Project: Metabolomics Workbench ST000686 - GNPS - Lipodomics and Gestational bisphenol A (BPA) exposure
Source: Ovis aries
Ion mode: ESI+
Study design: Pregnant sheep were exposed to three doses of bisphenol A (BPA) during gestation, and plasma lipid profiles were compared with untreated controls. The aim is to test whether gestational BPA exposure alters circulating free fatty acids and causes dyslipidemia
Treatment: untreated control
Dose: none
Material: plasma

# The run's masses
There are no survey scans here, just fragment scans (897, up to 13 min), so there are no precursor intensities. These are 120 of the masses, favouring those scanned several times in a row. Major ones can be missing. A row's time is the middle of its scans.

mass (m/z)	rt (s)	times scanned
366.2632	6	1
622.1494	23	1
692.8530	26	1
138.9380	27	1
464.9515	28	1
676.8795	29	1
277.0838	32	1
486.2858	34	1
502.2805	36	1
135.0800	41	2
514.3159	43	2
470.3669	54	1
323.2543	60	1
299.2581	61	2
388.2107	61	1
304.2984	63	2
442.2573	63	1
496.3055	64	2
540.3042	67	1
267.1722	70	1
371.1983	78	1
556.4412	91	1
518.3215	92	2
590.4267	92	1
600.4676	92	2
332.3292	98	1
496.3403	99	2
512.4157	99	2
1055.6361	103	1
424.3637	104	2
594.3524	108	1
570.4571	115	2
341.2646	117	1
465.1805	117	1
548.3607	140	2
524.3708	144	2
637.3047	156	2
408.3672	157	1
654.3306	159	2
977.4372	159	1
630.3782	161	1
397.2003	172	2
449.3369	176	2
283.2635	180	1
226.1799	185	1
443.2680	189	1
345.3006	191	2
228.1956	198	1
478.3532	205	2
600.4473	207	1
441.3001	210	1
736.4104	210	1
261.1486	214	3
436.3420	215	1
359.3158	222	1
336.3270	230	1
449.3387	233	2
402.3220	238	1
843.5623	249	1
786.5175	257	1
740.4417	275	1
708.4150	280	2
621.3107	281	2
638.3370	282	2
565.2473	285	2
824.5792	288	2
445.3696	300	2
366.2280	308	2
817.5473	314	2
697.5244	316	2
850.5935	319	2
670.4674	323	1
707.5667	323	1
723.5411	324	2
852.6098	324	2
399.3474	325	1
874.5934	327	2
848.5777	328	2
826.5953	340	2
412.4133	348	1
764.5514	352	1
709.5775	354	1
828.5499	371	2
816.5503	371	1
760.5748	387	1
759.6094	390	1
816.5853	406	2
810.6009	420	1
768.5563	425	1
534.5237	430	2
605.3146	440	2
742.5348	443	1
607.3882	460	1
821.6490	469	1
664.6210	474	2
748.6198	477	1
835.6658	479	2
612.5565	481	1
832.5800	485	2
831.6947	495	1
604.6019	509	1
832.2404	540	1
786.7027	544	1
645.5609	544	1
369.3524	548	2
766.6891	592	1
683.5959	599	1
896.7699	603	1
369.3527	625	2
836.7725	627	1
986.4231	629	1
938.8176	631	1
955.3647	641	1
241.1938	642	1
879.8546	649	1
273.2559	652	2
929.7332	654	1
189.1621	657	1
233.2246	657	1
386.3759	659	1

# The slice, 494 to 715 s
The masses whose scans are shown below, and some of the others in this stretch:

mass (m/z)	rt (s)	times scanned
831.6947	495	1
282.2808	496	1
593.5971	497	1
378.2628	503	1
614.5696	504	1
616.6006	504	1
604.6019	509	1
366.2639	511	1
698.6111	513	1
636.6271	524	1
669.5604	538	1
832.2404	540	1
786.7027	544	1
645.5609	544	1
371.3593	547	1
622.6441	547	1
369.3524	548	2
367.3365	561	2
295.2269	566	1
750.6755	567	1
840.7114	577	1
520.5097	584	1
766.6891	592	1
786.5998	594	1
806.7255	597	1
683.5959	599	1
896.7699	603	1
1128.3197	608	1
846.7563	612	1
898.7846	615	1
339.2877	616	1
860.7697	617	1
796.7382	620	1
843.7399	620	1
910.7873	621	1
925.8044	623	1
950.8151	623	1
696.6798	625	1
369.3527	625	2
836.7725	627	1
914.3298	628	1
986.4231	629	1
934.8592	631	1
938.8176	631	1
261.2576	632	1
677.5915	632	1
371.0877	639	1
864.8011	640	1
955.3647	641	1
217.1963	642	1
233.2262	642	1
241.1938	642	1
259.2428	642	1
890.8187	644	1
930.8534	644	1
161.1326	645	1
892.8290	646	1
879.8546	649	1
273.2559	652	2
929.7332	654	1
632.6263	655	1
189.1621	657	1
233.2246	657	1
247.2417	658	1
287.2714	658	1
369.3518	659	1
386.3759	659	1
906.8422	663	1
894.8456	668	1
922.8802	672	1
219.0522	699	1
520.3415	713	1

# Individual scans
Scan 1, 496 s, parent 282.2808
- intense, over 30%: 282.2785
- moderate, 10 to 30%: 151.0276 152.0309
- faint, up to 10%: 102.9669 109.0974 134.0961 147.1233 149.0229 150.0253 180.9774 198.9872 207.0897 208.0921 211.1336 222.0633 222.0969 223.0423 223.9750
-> Not annotated.

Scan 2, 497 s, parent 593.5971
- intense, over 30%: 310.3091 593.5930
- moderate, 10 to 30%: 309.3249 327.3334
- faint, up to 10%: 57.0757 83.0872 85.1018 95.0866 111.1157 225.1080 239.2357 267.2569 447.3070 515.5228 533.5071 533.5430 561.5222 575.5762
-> Likely CCCCCCCCCCCCCCCCCC(=O)NCCNC(=O)CCCCCCCCCCCCCCCCC or a close isomer (C38H76N2O2, [M+H]+). Estimated probability 0.72.
Peaks: 593.5930 = C38H77N2O2+ (precursor) | 533.5430 = C35H69N2O+ (C3H8O lost) | 310.3091 = C20H40NO+ | 309.3249 = C20H41N2+

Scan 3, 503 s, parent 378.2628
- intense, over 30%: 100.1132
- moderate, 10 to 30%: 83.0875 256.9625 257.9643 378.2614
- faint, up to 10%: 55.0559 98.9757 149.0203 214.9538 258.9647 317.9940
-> Ion C22H36NO4+, likely [M+H]+ of C22H35NO4; structure open. Estimated probability 0.84. Class: Benzene and substituted derivatives.
Peaks: 378.2614 = C22H36NO4+ (precursor) | 100.1132 = C6H14N+

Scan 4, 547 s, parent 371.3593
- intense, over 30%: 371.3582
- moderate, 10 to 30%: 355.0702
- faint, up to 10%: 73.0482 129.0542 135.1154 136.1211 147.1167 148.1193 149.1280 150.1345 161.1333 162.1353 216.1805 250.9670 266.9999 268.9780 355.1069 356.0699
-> Reads as siloxane background ion. Estimated probability 0.95.

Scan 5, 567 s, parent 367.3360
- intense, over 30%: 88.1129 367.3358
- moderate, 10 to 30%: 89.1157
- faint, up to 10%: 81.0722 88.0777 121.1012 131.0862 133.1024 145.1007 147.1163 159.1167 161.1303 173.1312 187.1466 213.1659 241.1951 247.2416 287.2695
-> By mass alone: 159.1167 C12H15+, 133.1024 C10H13+, 131.0862 C10H11+, 121.1012 C9H13+, 88.1129 C5H14N+.

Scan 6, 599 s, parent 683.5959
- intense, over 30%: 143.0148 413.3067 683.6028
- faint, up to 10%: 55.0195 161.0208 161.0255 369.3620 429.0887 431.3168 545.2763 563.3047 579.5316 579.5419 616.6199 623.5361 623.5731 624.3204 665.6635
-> Tentative composition C42H83O4S+. A better scan would help confirm this.

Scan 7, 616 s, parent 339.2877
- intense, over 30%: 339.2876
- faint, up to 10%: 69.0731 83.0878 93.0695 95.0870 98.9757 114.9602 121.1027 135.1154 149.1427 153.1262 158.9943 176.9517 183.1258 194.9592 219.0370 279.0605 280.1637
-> By mass alone: 93.0695 C7H9+.

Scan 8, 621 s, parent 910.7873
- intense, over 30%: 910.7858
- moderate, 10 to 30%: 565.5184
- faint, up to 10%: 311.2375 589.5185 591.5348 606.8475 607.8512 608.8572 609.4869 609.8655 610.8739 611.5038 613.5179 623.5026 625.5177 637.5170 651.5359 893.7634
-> triacylglycerol; TG 55:6; C58H100O6; [M+NH4]+.
Peaks: 910.7858 = C58H104NO6+ (precursor) | 893.7634 = C58H101O6+ (NH3 lost) | 651.5359 = C43H71O4+ | 637.5170 = C42H69O4+ | 625.5177 = C41H69O4+ | 623.5026 = C41H67O4+ | 613.5179 = C40H69O4+ | 611.5038 = C40H67O4+ | 609.4869 = C40H65O4+ | 591.5348 = C38H71O4+ | 589.5185 = C38H69O4+ | 565.5184 = C36H69O4+ | 311.2375 = C22H31O+

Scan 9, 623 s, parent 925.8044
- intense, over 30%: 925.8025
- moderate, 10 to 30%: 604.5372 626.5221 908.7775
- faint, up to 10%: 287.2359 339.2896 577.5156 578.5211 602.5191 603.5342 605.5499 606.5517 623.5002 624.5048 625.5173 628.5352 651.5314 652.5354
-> Ion formula C59H106NO6+; adduct and structure open. The selected precursor is its M+1 isotope peak. Estimated probability 0.98.

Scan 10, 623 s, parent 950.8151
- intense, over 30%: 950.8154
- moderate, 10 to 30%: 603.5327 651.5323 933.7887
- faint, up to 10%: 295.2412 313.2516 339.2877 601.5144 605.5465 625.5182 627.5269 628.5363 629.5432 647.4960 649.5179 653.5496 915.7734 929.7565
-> triacylglycerol; TG 58:7; C61H104O6; [M+NH4]+. Sum composition; the individual chains are not resolved.
Peaks: 950.8154 = C61H108NO6+ (precursor) | 933.7887 = C61H105O6+ (NH3 lost) | 915.7734 = C61H103O5+ (H2O + NH3 lost) | 653.5496 = C43H73O4+ | 651.5323 = C43H71O4+ | 649.5179 = C43H69O4+ | 625.5182 = C41H69O4+ | 605.5465 = C39H73O4+ | 603.5327 = C39H71O4+ | 601.5144 = C39H69O4+ | 339.2877 = C21H39O3+ | 313.2516 = C22H33O+

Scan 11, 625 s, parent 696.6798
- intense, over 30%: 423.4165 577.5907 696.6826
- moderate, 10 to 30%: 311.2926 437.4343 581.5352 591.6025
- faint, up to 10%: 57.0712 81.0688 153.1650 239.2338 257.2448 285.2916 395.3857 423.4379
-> Tentative composition C44H90NO4+. Estimated probability 0.70.
Peaks: 696.6826 = C44H90NO4+ (precursor) | 591.6025 = C40H79O2+ | 577.5907 = C39H77O2+ | 437.4343 = C29H57O2+ | 423.4165 = C28H55O2+ | 395.3857 = C26H51O2+ | 311.2926 = C20H39O2+ | 57.0712 = C4H9+

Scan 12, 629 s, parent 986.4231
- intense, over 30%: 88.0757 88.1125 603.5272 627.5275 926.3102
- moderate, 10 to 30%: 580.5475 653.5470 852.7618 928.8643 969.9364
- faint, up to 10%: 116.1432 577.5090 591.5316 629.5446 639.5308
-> By mass alone: 116.1432 C7H18N+, 88.1125 C5H14N+, 88.0757 C4H10NO+.

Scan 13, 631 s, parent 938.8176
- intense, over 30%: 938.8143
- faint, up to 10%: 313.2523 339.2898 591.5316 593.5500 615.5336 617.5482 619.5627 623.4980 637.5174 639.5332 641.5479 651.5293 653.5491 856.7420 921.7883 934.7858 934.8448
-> Ion formula C60H108NO6+; adduct and structure open. Estimated probability 0.99. Class: Glycerolipids.
Peaks: 938.8143 = C60H108NO6+ (precursor) | 921.7883 = C60H105O6+ (NH3 lost) | 856.7420 = C54H98NO6+ (C6H10 lost) | 653.5491 = C43H73O4+ | 651.5293 = C43H71O4+ | 641.5479 = C42H73O4+ | 639.5332 = C42H71O4+ | 637.5174 = C42H69O4+ | 619.5627 = C40H75O4+ | 617.5482 = C40H73O4+ | 615.5336 = C40H71O4+ | 593.5500 = C38H73O4+ | 591.5316 = C38H71O4+ | 339.2898 = C21H39O3+ | 313.2523 = C22H33O+

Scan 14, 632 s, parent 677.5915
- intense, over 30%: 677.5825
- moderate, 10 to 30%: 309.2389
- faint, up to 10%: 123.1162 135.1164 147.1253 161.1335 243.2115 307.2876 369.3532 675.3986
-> By mass alone: 161.1335 C12H17+, 147.1253 C5H15N4O+.

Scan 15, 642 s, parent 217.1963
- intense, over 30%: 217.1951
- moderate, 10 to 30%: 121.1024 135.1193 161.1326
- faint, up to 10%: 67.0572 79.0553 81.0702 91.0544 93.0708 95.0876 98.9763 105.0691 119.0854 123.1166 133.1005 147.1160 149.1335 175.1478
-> Ion formula C16H25+; adduct and structure open. Estimated probability 0.92.
Peaks: 217.1951 = C16H25+ (precursor) | 175.1478 = C13H19+ (C3H6 lost) | 161.1326 = C12H17+ (C4H8 lost) | 149.1335 = C11H17+ (C5H8 lost) | 147.1160 = C11H15+ (C5H10 lost) | 133.1005 = C10H13+ (C6H12 lost) | 123.1166 = C9H15+ (C7H10 lost) | 121.1024 = C9H13+ (C7H12 lost) | 119.0854 = C9H11+ (C7H14 lost) | 105.0691 = C8H9+ | 93.0708 = C7H9+ | 91.0544 = C7H7+ | 81.0702 = C6H9+ | 79.0553 = C6H7+

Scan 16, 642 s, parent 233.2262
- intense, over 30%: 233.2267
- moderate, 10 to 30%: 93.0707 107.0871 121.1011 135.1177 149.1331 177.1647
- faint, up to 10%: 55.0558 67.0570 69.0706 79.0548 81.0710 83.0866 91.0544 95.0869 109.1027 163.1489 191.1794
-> Ion formula C17H29+; adduct and structure open. Estimated probability 1.00.
Peaks: 233.2267 = C17H29+ (precursor) | 191.1794 = C14H23+ (C3H6 lost) | 177.1647 = C13H21+ (C4H8 lost) | 163.1489 = C12H19+ (C5H10 lost) | 149.1331 = C11H17+ (C6H12 lost) | 135.1177 = C10H15+ (C7H14 lost) | 121.1011 = C9H13+ | 93.0707 = C7H9+ | 91.0544 = C7H7+ | 83.0866 = C6H11+ | 81.0710 = C6H9+ | 79.0548 = C6H7+ | 69.0706 = C5H9+

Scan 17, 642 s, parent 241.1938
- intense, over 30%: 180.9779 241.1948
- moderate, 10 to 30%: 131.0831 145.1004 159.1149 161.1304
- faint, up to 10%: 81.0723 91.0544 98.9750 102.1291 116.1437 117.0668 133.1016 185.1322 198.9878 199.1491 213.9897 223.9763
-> Tentative composition C16H26Na+. This ion alone may not settle the call.

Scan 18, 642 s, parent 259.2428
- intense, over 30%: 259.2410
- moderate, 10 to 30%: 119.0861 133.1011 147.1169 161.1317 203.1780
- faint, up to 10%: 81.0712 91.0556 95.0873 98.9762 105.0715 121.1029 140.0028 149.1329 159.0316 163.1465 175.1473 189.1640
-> Ion formula C19H31+; adduct and structure open. Estimated probability 0.95.
Peaks: 259.2410 = C19H31+ (precursor) | 203.1780 = C15H23+ (C4H8 lost) | 189.1640 = C14H21+ (C5H10 lost) | 175.1473 = C13H19+ (C6H12 lost) | 161.1317 = C12H17+ (C7H14 lost) | 149.1329 = C11H17+ | 147.1169 = C11H15+ | 133.1011 = C10H13+ | 119.0861 = C9H11+

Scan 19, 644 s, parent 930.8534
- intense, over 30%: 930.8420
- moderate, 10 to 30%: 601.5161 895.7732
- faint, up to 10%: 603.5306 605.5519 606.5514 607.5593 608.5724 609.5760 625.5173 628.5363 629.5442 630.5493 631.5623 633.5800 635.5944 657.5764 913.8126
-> Ion formula C59H112NO6+; adduct and structure open. Estimated probability 0.95.
Peaks: 930.8420 = C59H112NO6+ (precursor) | 657.5764 = C43H77O4+ | 635.5944 = C41H79O4+ | 633.5800 = C41H77O4+ | 631.5623 = C41H75O4+ | 605.5519 = C39H73O4+ | 603.5306 = C39H71O4+ | 601.5161 = C39H69O4+

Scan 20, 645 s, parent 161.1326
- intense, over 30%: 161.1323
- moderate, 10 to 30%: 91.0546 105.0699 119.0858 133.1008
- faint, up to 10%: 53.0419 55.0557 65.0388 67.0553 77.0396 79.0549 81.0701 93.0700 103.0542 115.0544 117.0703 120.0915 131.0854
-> Ion formula C12H17+; adduct and structure open. Estimated probability 0.99.
Peaks: 161.1323 = C12H17+ (precursor) | 133.1008 = C10H13+ (C2H4 lost) | 131.0854 = C10H11+ (C2H6 lost) | 119.0858 = C9H11+ (C3H6 lost) | 117.0703 = C9H9+ (C3H8 lost) | 105.0699 = C8H9+ (C4H8 lost) | 103.0542 = C8H7+ (C4H10 lost) | 93.0700 = C7H9+ (C5H8 lost) | 91.0546 = C7H7+ (C5H10 lost) | 81.0701 = C6H9+ (C6H8 lost) | 79.0549 = C6H7+ (C6H10 lost) | 77.0396 = C6H5+ (C6H12 lost) | 67.0553 = C5H7+ (C7H10 lost) | 65.0388 = C5H5+ (C7H12 lost)

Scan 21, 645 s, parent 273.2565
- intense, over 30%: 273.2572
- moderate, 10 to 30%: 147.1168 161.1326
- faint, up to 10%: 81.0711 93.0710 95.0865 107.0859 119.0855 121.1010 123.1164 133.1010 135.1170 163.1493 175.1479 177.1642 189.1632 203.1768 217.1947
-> Ion formula C20H33+; adduct and structure open. Estimated probability 1.00.
Peaks: 273.2572 = C20H33+ (precursor) | 217.1947 = C16H25+ (C4H8 lost) | 189.1632 = C14H21+ (C6H12 lost) | 177.1642 = C13H21+ (C7H12 lost) | 175.1479 = C13H19+ (C7H14 lost) | 163.1493 = C12H19+ | 161.1326 = C12H17+ | 147.1168 = C11H15+ | 135.1170 = C10H15+ | 133.1010 = C10H13+ | 123.1164 = C9H15+ | 121.1010 = C9H13+ | 119.0855 = C9H11+ | 107.0859 = C8H11+ | 95.0865 = C7H11+ | 93.0710 = C7H9+ | 81.0711 = C6H9+

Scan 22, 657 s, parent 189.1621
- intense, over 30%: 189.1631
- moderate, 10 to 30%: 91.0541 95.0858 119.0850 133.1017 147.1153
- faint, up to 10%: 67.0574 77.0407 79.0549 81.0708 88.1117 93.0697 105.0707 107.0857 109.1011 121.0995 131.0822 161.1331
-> Ion formula C14H21+; adduct and structure open. Estimated probability 1.00.
Peaks: 189.1631 = C14H21+ (precursor) | 161.1331 = C12H17+ (C2H4 lost) | 133.1017 = C10H13+ (C4H8 lost) | 119.0850 = C9H11+ (C5H10 lost) | 109.1011 = C8H13+ (C6H8 lost) | 107.0857 = C8H11+ (C6H10 lost) | 105.0707 = C8H9+ (C6H12 lost) | 95.0858 = C7H11+ (C7H10 lost) | 93.0697 = C7H9+ (C7H12 lost) | 91.0541 = C7H7+ (C7H14 lost) | 81.0708 = C6H9+ | 79.0549 = C6H7+

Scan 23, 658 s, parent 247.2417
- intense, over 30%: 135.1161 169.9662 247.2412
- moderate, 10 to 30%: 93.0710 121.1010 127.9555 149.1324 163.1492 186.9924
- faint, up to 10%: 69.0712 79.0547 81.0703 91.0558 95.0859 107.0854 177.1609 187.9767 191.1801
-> Ion formula C18H31+; adduct and structure open. Estimated probability 0.91.
Peaks: 247.2412 = C18H31+ (precursor) | 191.1801 = C14H23+ (C4H8 lost) | 163.1492 = C12H19+ (C6H12 lost) | 149.1324 = C11H17+ (C7H14 lost) | 135.1161 = C10H15+ | 121.1010 = C9H13+ | 107.0854 = C8H11+ | 95.0859 = C7H11+ | 93.0710 = C7H9+ | 81.0703 = C6H9+ | 79.0547 = C6H7+

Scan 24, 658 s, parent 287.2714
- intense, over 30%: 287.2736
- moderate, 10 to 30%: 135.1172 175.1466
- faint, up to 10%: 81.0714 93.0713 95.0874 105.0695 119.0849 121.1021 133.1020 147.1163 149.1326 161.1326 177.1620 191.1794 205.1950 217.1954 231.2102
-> Ion formula C21H35+; adduct and structure open. Estimated probability 0.95.
Peaks: 287.2736 = C21H35+ (precursor) | 231.2102 = C17H27+ (C4H8 lost) | 217.1954 = C16H25+ (C5H10 lost) | 205.1950 = C15H25+ (C6H10 lost) | 191.1794 = C14H23+ (C7H12 lost) | 161.1326 = C12H17+ | 149.1326 = C11H17+ | 147.1163 = C11H15+ | 135.1172 = C10H15+ | 133.1020 = C10H13+ | 121.1021 = C9H13+ | 119.0849 = C9H11+ | 105.0695 = C8H9+

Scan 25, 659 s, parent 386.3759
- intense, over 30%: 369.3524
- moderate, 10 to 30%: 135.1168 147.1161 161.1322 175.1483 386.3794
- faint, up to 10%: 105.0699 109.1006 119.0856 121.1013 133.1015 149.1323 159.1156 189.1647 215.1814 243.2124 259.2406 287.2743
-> Ion formula C27H48N+; adduct and structure open. Estimated probability 1.00.
Peaks: 386.3794 = C27H48N+ (precursor) | 369.3524 = C27H45+ (NH3 lost) | 287.2743 = C21H35+ (C6H13N lost) | 259.2406 = C19H31+ | 243.2124 = C18H27+ | 189.1647 = C14H21+ | 175.1483 = C13H19+ | 161.1322 = C12H17+ | 159.1156 = C12H15+ | 149.1323 = C11H17+ | 147.1161 = C11H15+ | 135.1168 = C10H15+ | 133.1015 = C10H13+ | 121.1013 = C9H13+ | 119.0856 = C9H11+ | 109.1006 = C8H13+

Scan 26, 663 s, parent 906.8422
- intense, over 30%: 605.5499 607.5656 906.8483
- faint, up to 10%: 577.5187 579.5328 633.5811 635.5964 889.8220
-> Ion C57H112NO6+, likely [M+NH4]+ of C57H108O6; structure open. Estimated probability 0.99. Class: Glycerolipids.
Peaks: 906.8483 = C57H112NO6+ (precursor) | 633.5811 = C41H77O4+ | 607.5656 = C39H75O4+ | 605.5499 = C39H73O4+ | 577.5187 = C37H69O4+

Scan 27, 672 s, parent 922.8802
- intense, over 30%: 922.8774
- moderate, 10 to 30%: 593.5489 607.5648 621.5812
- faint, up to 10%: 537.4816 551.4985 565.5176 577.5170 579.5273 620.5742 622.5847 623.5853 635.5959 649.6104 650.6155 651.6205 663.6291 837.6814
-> [M+NH4]+ of TG 55:0, C58H112O6 (rule-based lipid annotation). Sum composition; the individual chains are not resolved.
Peaks: 922.8774 = C58H116NO6+ (precursor) | 663.6291 = C43H83O4+ | 649.6104 = C42H81O4+ | 635.5959 = C41H79O4+ | 621.5812 = C40H77O4+ | 607.5648 = C39H75O4+ | 593.5489 = C38H73O4+ | 565.5176 = C36H69O4+

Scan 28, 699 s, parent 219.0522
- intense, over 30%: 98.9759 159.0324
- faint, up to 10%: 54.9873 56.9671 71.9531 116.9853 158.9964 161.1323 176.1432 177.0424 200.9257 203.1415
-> Reads as metal adduct ion. Estimated probability 0.60.

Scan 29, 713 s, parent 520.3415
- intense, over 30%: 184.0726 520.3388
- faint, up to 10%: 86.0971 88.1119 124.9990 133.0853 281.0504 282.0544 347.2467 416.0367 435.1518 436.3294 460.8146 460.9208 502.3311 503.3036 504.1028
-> Ion C26H51NO7P+, likely [M+H]+ of C26H50NO7P; structure open. Estimated probability 0.96.
Peaks: 520.3388 = C26H51NO7P+ (precursor) | 502.3311 = C26H49NO6P+ (H2O lost) | 184.0726 = C5H15NO4P+

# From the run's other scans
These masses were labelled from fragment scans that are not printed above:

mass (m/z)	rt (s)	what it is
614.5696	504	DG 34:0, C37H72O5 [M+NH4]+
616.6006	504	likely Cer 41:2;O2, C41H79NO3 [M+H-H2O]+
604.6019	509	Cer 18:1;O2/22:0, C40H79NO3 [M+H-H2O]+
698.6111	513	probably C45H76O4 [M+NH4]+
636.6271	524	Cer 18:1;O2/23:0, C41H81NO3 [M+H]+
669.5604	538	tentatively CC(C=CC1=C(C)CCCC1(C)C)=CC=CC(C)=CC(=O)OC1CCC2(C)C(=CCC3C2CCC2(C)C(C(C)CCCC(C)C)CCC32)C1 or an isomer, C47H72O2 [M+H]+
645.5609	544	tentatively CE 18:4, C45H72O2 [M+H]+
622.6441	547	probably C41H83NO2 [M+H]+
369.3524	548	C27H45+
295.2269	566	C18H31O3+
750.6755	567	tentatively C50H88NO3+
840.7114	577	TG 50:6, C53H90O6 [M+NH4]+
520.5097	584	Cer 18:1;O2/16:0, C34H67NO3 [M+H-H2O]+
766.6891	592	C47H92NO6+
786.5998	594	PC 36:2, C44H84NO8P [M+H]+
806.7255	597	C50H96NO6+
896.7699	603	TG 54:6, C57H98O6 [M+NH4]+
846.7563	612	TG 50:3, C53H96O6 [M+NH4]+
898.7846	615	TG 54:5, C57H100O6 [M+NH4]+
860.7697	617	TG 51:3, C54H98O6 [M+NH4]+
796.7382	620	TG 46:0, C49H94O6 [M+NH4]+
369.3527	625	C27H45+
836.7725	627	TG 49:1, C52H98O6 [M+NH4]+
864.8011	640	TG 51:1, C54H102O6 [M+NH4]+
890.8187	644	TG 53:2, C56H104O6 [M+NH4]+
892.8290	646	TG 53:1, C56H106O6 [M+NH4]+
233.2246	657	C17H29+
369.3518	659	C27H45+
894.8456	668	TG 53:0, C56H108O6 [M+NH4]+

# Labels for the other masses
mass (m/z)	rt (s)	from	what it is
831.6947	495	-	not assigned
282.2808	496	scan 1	not assigned
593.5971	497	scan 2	likely CCCCCCCCCCCCCCCCCC(=O)NCCNC(=O)CCCCCCCCCCCCCCCCC or an isomer, C38H76N2O2 [M+H]+, usually a lab contaminant
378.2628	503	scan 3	probably C22H35NO4 [M+H]+
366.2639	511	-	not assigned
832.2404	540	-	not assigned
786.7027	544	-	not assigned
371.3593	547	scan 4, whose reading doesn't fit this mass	not assigned
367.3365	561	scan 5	not assigned
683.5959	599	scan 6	tentatively C42H83O4S+
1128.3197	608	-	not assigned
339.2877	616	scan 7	not assigned
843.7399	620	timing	probably [M+H]+ of the molecule that gives 860.7697 (TG 51:3)
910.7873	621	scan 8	TG 55:6, C58H100O6 [M+NH4]+
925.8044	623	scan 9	perhaps an isotope peak of C59H106NO6+
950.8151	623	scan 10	TG 58:7, C61H104O6 [M+NH4]+
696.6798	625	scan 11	tentatively C44H90NO4+
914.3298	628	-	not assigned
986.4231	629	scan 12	not assigned
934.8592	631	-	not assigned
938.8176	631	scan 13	C60H108NO6+
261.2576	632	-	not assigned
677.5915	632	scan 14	not assigned
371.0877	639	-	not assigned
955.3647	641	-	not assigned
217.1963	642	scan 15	C16H25+
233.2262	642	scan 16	C17H29+
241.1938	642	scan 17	tentatively C16H26Na+
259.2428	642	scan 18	C19H31+
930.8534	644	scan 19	C59H112NO6+
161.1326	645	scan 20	C12H17+
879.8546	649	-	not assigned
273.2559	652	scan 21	C20H33+
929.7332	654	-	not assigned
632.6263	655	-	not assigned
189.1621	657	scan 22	C14H21+
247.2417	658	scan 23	C18H31+
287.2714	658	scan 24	C21H35+
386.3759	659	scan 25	C27H48N+
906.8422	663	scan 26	probably C57H108O6 [M+NH4]+
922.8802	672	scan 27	TG 55:0, C58H112O6 [M+NH4]+
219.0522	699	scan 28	probably a metal adduct ion
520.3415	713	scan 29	probably C26H50NO7P [M+H]+

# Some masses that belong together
- At 617 s, 2 masses probably come from one molecule, TG 51:3 (C54H98O6): 860.7697 [M+NH4]+ and 843.7399 [M+H]+.